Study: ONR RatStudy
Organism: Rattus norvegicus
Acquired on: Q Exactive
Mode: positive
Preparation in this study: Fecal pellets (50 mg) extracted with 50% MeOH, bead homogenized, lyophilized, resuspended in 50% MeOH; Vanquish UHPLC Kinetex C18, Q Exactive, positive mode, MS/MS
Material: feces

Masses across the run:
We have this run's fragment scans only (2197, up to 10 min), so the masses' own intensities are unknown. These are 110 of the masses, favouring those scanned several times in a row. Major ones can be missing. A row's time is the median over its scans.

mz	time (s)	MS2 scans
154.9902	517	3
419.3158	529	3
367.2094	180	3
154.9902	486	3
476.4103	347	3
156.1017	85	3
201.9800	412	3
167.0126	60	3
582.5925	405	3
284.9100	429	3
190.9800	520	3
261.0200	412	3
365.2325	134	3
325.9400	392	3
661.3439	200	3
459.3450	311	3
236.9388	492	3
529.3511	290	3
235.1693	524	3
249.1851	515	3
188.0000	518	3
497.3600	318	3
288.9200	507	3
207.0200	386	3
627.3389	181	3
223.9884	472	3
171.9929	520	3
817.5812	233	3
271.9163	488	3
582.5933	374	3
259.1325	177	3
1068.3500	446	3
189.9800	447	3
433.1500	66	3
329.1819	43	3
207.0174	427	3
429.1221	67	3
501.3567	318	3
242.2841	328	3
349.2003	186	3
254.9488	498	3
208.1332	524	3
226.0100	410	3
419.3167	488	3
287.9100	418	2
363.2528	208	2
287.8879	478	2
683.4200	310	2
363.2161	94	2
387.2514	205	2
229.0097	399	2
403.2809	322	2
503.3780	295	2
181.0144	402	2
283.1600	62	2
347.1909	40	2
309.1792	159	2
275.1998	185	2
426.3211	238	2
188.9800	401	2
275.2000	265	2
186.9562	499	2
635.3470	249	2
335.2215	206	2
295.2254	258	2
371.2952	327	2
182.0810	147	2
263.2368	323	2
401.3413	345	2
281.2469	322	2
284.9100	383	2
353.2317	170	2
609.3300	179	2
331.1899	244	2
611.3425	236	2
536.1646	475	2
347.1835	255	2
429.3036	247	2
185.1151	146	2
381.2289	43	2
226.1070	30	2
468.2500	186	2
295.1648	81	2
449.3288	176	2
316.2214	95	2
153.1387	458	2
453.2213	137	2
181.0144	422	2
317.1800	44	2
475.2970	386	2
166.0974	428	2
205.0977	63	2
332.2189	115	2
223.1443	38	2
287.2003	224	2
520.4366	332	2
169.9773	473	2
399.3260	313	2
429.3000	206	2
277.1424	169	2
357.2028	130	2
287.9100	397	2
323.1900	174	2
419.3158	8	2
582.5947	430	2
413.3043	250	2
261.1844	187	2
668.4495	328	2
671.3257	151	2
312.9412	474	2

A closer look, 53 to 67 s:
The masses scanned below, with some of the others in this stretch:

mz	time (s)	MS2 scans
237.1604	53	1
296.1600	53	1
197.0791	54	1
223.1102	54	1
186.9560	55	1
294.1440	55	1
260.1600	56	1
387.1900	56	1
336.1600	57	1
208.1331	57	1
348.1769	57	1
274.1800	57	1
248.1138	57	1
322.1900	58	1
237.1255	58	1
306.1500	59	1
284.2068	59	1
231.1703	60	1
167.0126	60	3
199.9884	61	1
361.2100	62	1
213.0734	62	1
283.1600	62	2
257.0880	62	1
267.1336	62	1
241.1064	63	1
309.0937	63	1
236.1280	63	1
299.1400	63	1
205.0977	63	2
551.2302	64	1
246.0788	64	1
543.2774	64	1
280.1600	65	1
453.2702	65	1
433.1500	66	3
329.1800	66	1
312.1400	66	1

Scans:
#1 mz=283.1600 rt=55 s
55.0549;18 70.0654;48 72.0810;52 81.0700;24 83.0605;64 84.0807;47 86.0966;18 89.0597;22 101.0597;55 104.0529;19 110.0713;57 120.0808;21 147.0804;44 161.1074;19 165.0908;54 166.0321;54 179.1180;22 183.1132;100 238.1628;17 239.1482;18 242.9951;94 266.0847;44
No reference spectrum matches. Formula: undetermined. Low-mass fragments fit 161.1074 C10H13N2+, 120.0808 C8H10N+, 86.0966 C5H12N+, 84.0807 C5H10N+, 83.0605 C4H7N2+, 81.0700 C6H9+, 72.0810 C4H10N+, 70.0654 C4H8N+, 55.0549 C4H7+. Commonly read as 120.0808 (phenylalanine immonium), 86.0966 (leucine or isoleucine immonium), 84.0807 (lysine or pipecolate immonium), though other structures fit.

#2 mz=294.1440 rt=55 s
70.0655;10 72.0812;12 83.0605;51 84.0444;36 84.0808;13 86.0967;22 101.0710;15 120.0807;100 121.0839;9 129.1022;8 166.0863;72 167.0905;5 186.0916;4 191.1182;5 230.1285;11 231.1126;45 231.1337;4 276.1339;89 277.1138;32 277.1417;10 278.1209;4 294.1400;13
[M+H]+ of C14H19N3O4; a weak lead is Gln-Phe, NC(=O)CCC(N)C(=O)NC(Cc1ccccc1)C(=O)O or something close to it. Likely class: Carboxylic acids and derivatives.
Peaks: 70.0655 = C4H8N+; 72.0812 = C4H10N+; 83.0605 = C4H7N2+; 84.0444 = C4H6NO+; 84.0808 = C5H10N+; 86.0967 = C5H12N+; 101.0710 = C4H9N2O+; 120.0807 = C8H10N+; 129.1022 = C6H13N2O+; 166.0863 = C9H12NO2+; 186.0916 = C12H12NO+; 191.1182 = C11H15N2O+; 230.1285 = C13H16N3O+ (loss of CH2O2 + H2O); 231.1126 = C13H15N2O2+ (loss of CH5NO2); 276.1339 = C14H18N3O3+ (loss of H2O); 277.1417 = C14H19N3O3+•

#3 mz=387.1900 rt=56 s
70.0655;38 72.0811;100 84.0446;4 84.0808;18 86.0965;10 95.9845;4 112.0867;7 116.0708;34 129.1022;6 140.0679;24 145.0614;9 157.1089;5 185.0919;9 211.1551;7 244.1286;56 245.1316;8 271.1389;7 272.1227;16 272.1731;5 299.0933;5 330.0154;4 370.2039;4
Ion C16H27N4O7+, likely [M+H]+ of C16H26N4O7; structure open.
Possible structures for C16H26N4O7 [M+H]+ (probability): CC(C)C(NC(=O)C(CC(=O)O)NC(=O)CN)C(=O)N1CCCC1C(=O)O (in silico), p=0.14; something else, p=0.86
Peaks: 70.0655 = C4H8N+; 72.0811 = C4H10N+; 84.0446 = C4H6NO+; 84.0808 = C5H10N+; 86.0965 = C5H12N+; 112.0867 = C5H10N3+; 116.0708 = C5H10NO2+; 129.1022 = C6H13N2O+; 145.0614 = C5H9N2O3+; 157.1089 = C6H13N4O+; 185.0919 = C8H13N2O3+; 211.1551 = C10H19N4O+; 244.1286 = C10H18N3O4+; 271.1389 = C11H19N4O4+; 272.1227 = C11H18N3O5+

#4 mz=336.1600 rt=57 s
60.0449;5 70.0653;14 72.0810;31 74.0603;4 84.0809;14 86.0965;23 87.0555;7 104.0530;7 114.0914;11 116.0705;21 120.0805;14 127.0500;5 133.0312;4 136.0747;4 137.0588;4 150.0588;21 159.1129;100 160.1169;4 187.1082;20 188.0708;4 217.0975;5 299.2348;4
[M+H]+ of C13H25N3O5S; a weak lead is Ser-Val-Met, CSCCC(NC(=O)C(NC(=O)C(N)CO)C(C)C)C(=O)O or something close to it. Likely class: Carboxylic acids and derivatives.
Peaks: 60.0449 = C2H6NO+; 70.0653 = C4H8N+; 72.0810 = C4H10N+; 84.0809 = C5H10N+; 86.0965 = C5H12N+; 87.0555 = C3H7N2O+; 104.0530 = C4H10NS+; 114.0914 = C6H12NO+; 116.0705 = C5H10NO2+; 120.0805 = C8H10N+; 127.0500 = C5H7N2O2+; 133.0312 = C5H9O2S+; 150.0588 = C5H12NO2S+; 159.1129 = C7H15N2O2+; 187.1082 = C8H15N2O3+; 188.0708 = C11H10NO2+; 217.0975 = C12H13N2O2+

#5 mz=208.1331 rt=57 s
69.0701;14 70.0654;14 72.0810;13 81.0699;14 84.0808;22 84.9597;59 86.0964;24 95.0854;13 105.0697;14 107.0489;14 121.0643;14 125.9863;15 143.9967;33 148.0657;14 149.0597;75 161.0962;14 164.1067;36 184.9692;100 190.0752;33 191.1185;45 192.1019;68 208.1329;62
Tentative composition C12H18NO2+.
Peaks: 69.0701 = C5H9+; 70.0654 = C4H8N+; 72.0810 = C4H10N+; 81.0699 = C6H9+; 84.0808 = C5H10N+; 86.0964 = C5H12N+; 95.0854 = C7H11+; 105.0697 = C8H9+; 107.0489 = C7H7O+; 121.0643 = C8H9O+ (loss of C4H9NO); 149.0597 = C9H9O2+ (loss of C3H9N); 161.0962 = C11H13O+ (loss of CH5NO); 164.1067 = C10H14NO+ (loss of C2H4O); 192.1019 = C11H14NO2+ (loss of CH4); 208.1329 = C12H18NO2+ precursor

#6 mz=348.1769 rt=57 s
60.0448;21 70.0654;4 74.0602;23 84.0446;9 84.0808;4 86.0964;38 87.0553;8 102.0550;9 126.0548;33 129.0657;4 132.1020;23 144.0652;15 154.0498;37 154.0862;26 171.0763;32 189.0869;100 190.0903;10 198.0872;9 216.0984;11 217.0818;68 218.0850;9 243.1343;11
Ion C14H26N3O7+, likely [M+H]+ of C14H25N3O7; structure open. A better scan would help confirm this.
Possible structures for C14H25N3O7 [M+H]+ (probability): Ser-Glu-Leu, CC(C)CC(NC(=O)C(CCC(=O)O)NC(=O)C(N)CO)C(=O)O, p=0.19; Ser-Glu-Ile, CCC(C)C(NC(=O)C(CCC(=O)O)NC(=O)C(N)CO)C(=O)O, p=0.06; something else, p=0.75
Peaks: 60.0448 = C2H6NO+; 74.0602 = C3H8NO+; 84.0446 = C4H6NO+; 84.0808 = C5H10N+; 86.0964 = C5H12N+; 87.0553 = C3H7N2O+; 102.0550 = C4H8NO2+; 126.0548 = C6H8NO2+; 129.0657 = C5H9N2O2+; 132.1020 = C6H14NO2+; 144.0652 = C6H10NO3+; 154.0498 = C7H8NO3+; 154.0862 = C8H12NO2+; 171.0763 = C7H11N2O3+; 189.0869 = C7H13N2O4+; 198.0872 = C8H12N3O3+; 216.0984 = C8H14N3O4+; 217.0818 = C8H13N2O5+; 243.1343 = C11H19N2O4+

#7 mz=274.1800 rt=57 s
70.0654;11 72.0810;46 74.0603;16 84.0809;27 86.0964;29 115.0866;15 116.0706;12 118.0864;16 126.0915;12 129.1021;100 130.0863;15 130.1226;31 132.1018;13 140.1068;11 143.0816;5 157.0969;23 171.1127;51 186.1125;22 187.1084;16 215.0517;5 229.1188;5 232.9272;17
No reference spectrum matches. Formula: undetermined. Low-mass fragments fit 126.0915 C7H12NO+, 118.0864 C5H12NO2+, 116.0706 C5H10NO2+, 86.0964 C5H12N+, 84.0809 C5H10N+, 74.0603 C3H8NO+, 72.0810 C4H10N+, 70.0654 C4H8N+. Commonly read as 86.0964 (leucine or isoleucine immonium), 84.0809 (lysine or pipecolate immonium), though other structures fit.

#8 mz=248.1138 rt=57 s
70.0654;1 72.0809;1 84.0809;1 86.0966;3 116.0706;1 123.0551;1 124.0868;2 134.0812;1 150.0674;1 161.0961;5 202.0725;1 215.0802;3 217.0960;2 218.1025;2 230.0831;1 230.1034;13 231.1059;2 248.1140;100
Tentative composition C11H14N5O2+. A better scan would help confirm this.
Peaks: 70.0654 = C4H8N+; 72.0809 = C4H10N+; 84.0809 = C5H10N+; 116.0706 = C5H10NO2+; 123.0551 = C6H7N2O+; 124.0868 = C6H10N3+; 202.0725 = C9H8N5O+ (loss of C2H6O); 215.0802 = C10H9N5O+•; 217.0960 = C10H11N5O+•; 218.1025 = C10H12N5O+ (loss of CH2O); 230.1034 = C11H12N5O+ (loss of H2O); 248.1140 = C11H14N5O2+ precursor

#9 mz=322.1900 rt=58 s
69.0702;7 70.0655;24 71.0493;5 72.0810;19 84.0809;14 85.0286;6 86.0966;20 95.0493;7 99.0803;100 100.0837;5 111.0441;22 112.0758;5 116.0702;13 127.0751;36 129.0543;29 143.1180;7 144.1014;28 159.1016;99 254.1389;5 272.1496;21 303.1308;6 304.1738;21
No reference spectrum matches. Formula: undetermined. Low-mass fragments fit 116.0702 C5H10NO2+, 95.0493 C6H7O+, 86.0966 C5H12N+, 85.0286 C4H5O2+, 84.0809 C5H10N+, 72.0810 C4H10N+, 71.0493 C4H7O+, 70.0655 C4H8N+, 69.0702 C5H9+. Commonly read as 86.0966 (leucine or isoleucine immonium), 70.0655 (proline immonium), though other structures fit.

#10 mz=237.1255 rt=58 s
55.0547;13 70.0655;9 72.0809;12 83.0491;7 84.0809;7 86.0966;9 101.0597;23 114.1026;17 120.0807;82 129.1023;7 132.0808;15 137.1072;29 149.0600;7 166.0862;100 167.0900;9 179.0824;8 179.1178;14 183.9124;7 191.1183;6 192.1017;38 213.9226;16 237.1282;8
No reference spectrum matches. Formula: undetermined. Low-mass fragments fit 86.0966 C5H12N+, 84.0809 C5H10N+, 72.0809 C4H10N+, 70.0655 C4H8N+, 55.0547 C4H7+.

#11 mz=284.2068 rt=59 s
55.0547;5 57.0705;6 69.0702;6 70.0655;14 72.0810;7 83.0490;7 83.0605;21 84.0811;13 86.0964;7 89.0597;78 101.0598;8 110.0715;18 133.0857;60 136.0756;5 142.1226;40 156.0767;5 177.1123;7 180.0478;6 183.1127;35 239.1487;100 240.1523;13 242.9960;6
Composition C12H30NO6+; not identified further. Likely class: Organooxygen compounds. A better scan would help confirm this.
Peaks: 55.0547 = C4H7+; 57.0705 = C4H9+; 69.0702 = C5H9+; 83.0490 = C5H7O+; 89.0597 = C4H9O2+; 101.0598 = C5H9O2+; 239.1487 = C10H23O6+ (loss of C2H7N)

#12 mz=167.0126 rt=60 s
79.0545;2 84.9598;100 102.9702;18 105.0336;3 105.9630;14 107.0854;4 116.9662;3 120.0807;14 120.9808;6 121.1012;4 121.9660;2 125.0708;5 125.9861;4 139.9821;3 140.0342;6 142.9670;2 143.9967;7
Likely inorganic or metal-containing ion.

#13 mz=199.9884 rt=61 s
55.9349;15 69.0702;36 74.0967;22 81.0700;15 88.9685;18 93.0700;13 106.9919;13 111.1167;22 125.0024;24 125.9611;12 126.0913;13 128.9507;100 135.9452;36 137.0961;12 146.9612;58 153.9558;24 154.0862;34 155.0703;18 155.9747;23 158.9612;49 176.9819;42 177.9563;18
Likely inorganic or metal-containing ion.

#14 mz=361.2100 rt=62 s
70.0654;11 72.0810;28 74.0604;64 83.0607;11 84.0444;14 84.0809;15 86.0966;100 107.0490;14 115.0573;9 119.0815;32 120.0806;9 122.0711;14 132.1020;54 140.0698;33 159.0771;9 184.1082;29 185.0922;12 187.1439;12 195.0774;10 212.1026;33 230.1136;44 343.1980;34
[M+H]+ of C15H28N4O6; a weak lead is Gln-Thr-Leu, CC(C)CC(NC(=O)C(NC(=O)C(N)CCC(N)=O)C(C)O)C(=O)O or something close to it.
Possible structures for C15H28N4O6 [M+H]+ (probability): Gln-Thr-Leu, CC(C)CC(NC(=O)C(NC(=O)C(N)CCC(N)=O)C(C)O)C(=O)O, p=0.30; Gln-Thr-Ile, CCC(C)C(NC(=O)C(NC(=O)C(N)CCC(N)=O)C(C)O)C(=O)O, p=0.11; something else, p=0.59
Peaks: 70.0654 = C4H8N+; 72.0810 = C4H10N+; 74.0604 = C3H8NO+; 83.0607 = C4H7N2+; 84.0444 = C4H6NO+; 84.0809 = C5H10N+; 86.0966 = C5H12N+; 107.0490 = C7H7O+; 119.0815 = C4H11N2O2+; 120.0806 = C8H10N+; 122.0711 = C6H8N3+; 132.1020 = C6H14NO2+; 140.0698 = C7H10NO2+; 159.0771 = C6H11N2O3+; 184.1082 = C8H14N3O2+; 185.0922 = C8H13N2O3+; 187.1439 = C9H19N2O2+; 195.0774 = C9H11N2O3+; 212.1026 = C9H14N3O3+; 230.1136 = C9H16N3O4+; 343.1980 = C15H27N4O5+ (loss of H2O)

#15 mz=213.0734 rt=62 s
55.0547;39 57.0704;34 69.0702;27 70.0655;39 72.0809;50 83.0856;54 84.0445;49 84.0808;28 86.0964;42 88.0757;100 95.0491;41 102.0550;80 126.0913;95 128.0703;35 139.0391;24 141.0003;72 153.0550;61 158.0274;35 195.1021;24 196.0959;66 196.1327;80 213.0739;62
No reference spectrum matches. Formula: undetermined. Low-mass fragments fit 139.0391 C7H7O3+, 102.0550 C4H8NO2+, 84.0445 C4H6NO+, 83.0856 C6H11+, 70.0655 C4H8N+, 69.0702 C5H9+, 57.0704 C4H9+, 55.0547 C4H7+. Commonly read as 84.0445 (glutamate or glutamine fragment), 70.0655 (proline immonium), though other structures fit.

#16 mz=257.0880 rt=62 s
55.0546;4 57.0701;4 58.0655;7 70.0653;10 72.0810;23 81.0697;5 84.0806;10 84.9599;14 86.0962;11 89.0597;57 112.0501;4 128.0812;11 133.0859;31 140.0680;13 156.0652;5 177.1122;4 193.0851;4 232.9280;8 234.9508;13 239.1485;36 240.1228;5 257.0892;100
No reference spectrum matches. Formula: undetermined. Low-mass fragments fit 128.0812 C5H10N3O+, 112.0501 C4H6N3O+, 89.0597 C4H9O2+, 86.0962 C5H12N+, 84.0806 C5H10N+, 81.0697 C6H9+, 72.0810 C4H10N+, 70.0653 C4H8N+, 58.0655 C3H8N+, 57.0701 C4H9+, 55.0546 C4H7+. Commonly read as 89.0597 (polyethylene glycol unit), 86.0962 (leucine or isoleucine immonium), 84.0806 (lysine or pipecolate immonium), though other structures fit.

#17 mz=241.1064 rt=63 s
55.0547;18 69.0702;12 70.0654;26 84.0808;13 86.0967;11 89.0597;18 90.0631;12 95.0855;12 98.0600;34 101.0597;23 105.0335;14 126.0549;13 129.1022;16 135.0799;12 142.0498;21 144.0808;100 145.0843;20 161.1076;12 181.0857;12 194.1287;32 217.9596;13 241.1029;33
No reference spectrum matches. Formula: undetermined. Precursor loses C2H4O2 to 181.0857. Low-mass fragments fit 161.1076 C10H13N2+, 144.0808 C10H10N+, 95.0855 C7H11+, 89.0597 C4H9O2+, 86.0967 C5H12N+, 84.0808 C5H10N+, 70.0654 C4H8N+, 69.0702 C5H9+, 55.0547 C4H7+. Commonly read as 89.0597 (polyethylene glycol unit), 70.0654 (proline immonium), though other structures fit.

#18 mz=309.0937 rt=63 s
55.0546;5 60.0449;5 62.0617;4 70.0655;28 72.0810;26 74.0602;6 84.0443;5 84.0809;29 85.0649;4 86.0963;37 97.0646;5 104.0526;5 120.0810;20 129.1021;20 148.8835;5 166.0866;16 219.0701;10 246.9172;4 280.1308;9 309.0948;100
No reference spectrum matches. Ranked ion formulas (unconfirmed): C10H17N2O9+ 0.21; C11H21N2O4S2+ 0.11. Low-mass fragments fit 86.0963 C5H12N+, 84.0809 C5H10N+, 84.0443 C4H6NO+, 74.0602 C3H8NO+, 72.0810 C4H10N+, 70.0655 C4H8N+, 60.0449 C2H6NO+, 55.0546 C4H7+. Commonly read as 86.0963 (leucine or isoleucine immonium), 84.0809 (lysine or pipecolate immonium), 70.0655 (proline immonium), though other structures fit.

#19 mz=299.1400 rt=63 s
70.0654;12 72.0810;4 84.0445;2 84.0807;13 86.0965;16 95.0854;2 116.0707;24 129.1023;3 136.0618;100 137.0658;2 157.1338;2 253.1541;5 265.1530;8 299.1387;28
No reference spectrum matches. Formula: undetermined. Low-mass fragments fit 116.0707 C5H10NO2+, 86.0965 C5H12N+, 84.0807 C5H10N+, 70.0654 C4H8N+. Commonly read as 86.0965 (leucine or isoleucine immonium), though other structures fit.

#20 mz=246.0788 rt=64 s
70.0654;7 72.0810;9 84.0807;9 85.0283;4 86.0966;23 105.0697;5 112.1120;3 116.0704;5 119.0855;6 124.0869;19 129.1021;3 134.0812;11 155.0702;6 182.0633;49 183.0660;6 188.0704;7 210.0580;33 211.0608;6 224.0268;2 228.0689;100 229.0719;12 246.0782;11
Tentative composition C10H16NO4S+.
Peaks: 70.0654 = C4H8N+; 72.0810 = C4H10N+; 84.0807 = C5H10N+; 86.0966 = C5H12N+; 105.0697 = C8H9+; 116.0704 = C5H10NO2+; 119.0855 = C9H11+; 134.0812 = C5H12NO3+; 155.0702 = C8H11O3+ (loss of C2H5NOS); 182.0633 = C9H12NOS+ (loss of CH2O2 + H2O); 210.0580 = C10H12NO2S+ (loss of 2 H2O); 228.0689 = C10H14NO3S+ (loss of H2O); 246.0782 = C10H16NO4S+ precursor

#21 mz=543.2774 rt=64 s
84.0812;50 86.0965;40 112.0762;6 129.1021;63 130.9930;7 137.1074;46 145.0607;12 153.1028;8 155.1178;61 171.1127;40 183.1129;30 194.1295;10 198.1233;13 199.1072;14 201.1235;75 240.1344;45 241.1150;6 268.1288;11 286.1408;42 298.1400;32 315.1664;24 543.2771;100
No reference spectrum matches. Formula: undetermined. Low-mass fragments fit 153.1028 C8H13N2O+, 145.0607 C5H9N2O3+, 137.1074 C8H13N2+, 112.0762 C6H10NO+, 86.0965 C5H12N+, 84.0812 C5H10N+. Commonly read as 86.0965 (leucine or isoleucine immonium), 84.0812 (lysine or pipecolate immonium), though other structures fit.

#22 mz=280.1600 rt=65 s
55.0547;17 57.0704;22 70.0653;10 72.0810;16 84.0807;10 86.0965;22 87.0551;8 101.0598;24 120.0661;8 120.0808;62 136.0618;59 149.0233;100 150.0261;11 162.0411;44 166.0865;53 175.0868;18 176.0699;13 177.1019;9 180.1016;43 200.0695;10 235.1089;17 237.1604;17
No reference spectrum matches. Formula: undetermined. Low-mass fragments fit 120.0661 C4H10NO3+, 87.0551 C3H7N2O+, 72.0810 C4H10N+, 70.0653 C4H8N+, 57.0704 C4H9+, 55.0547 C4H7+.

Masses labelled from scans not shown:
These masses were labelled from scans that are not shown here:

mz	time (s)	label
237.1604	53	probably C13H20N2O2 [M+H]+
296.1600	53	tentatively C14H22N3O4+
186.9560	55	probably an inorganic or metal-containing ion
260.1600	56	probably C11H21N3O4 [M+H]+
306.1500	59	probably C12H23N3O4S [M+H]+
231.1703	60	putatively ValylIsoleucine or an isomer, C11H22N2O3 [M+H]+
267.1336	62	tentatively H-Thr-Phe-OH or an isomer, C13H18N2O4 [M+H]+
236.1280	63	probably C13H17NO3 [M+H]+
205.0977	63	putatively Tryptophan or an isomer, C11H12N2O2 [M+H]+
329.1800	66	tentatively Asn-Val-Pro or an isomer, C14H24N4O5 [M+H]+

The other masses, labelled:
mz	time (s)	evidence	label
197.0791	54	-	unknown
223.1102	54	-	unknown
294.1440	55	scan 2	tentatively Gln-Phe or an isomer, C14H19N3O4 [M+H]+
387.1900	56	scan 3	probably C16H26N4O7 [M+H]+
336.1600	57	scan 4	tentatively Ser-Val-Met or an isomer, C13H25N3O5S [M+H]+
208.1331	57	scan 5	tentatively C12H18NO2+
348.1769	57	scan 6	probably C14H25N3O7 [M+H]+
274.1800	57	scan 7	unknown
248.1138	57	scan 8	tentatively C11H14N5O2+
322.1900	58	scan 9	unknown
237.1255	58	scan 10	unknown
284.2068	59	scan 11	probably C12H30NO6+
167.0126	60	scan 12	probably an inorganic or metal-containing ion
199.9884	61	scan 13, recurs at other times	probably an inorganic or metal-containing ion (perhaps background, or a peak's tail)
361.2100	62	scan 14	tentatively Gln-Thr-Leu or an isomer, C15H28N4O6 [M+H]+
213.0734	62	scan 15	unknown
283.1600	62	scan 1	unknown
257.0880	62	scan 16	unknown
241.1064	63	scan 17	unknown
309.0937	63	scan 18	unknown
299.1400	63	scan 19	unknown
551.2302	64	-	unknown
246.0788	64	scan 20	tentatively C10H16NO4S+
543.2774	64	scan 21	unknown
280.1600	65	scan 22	unknown
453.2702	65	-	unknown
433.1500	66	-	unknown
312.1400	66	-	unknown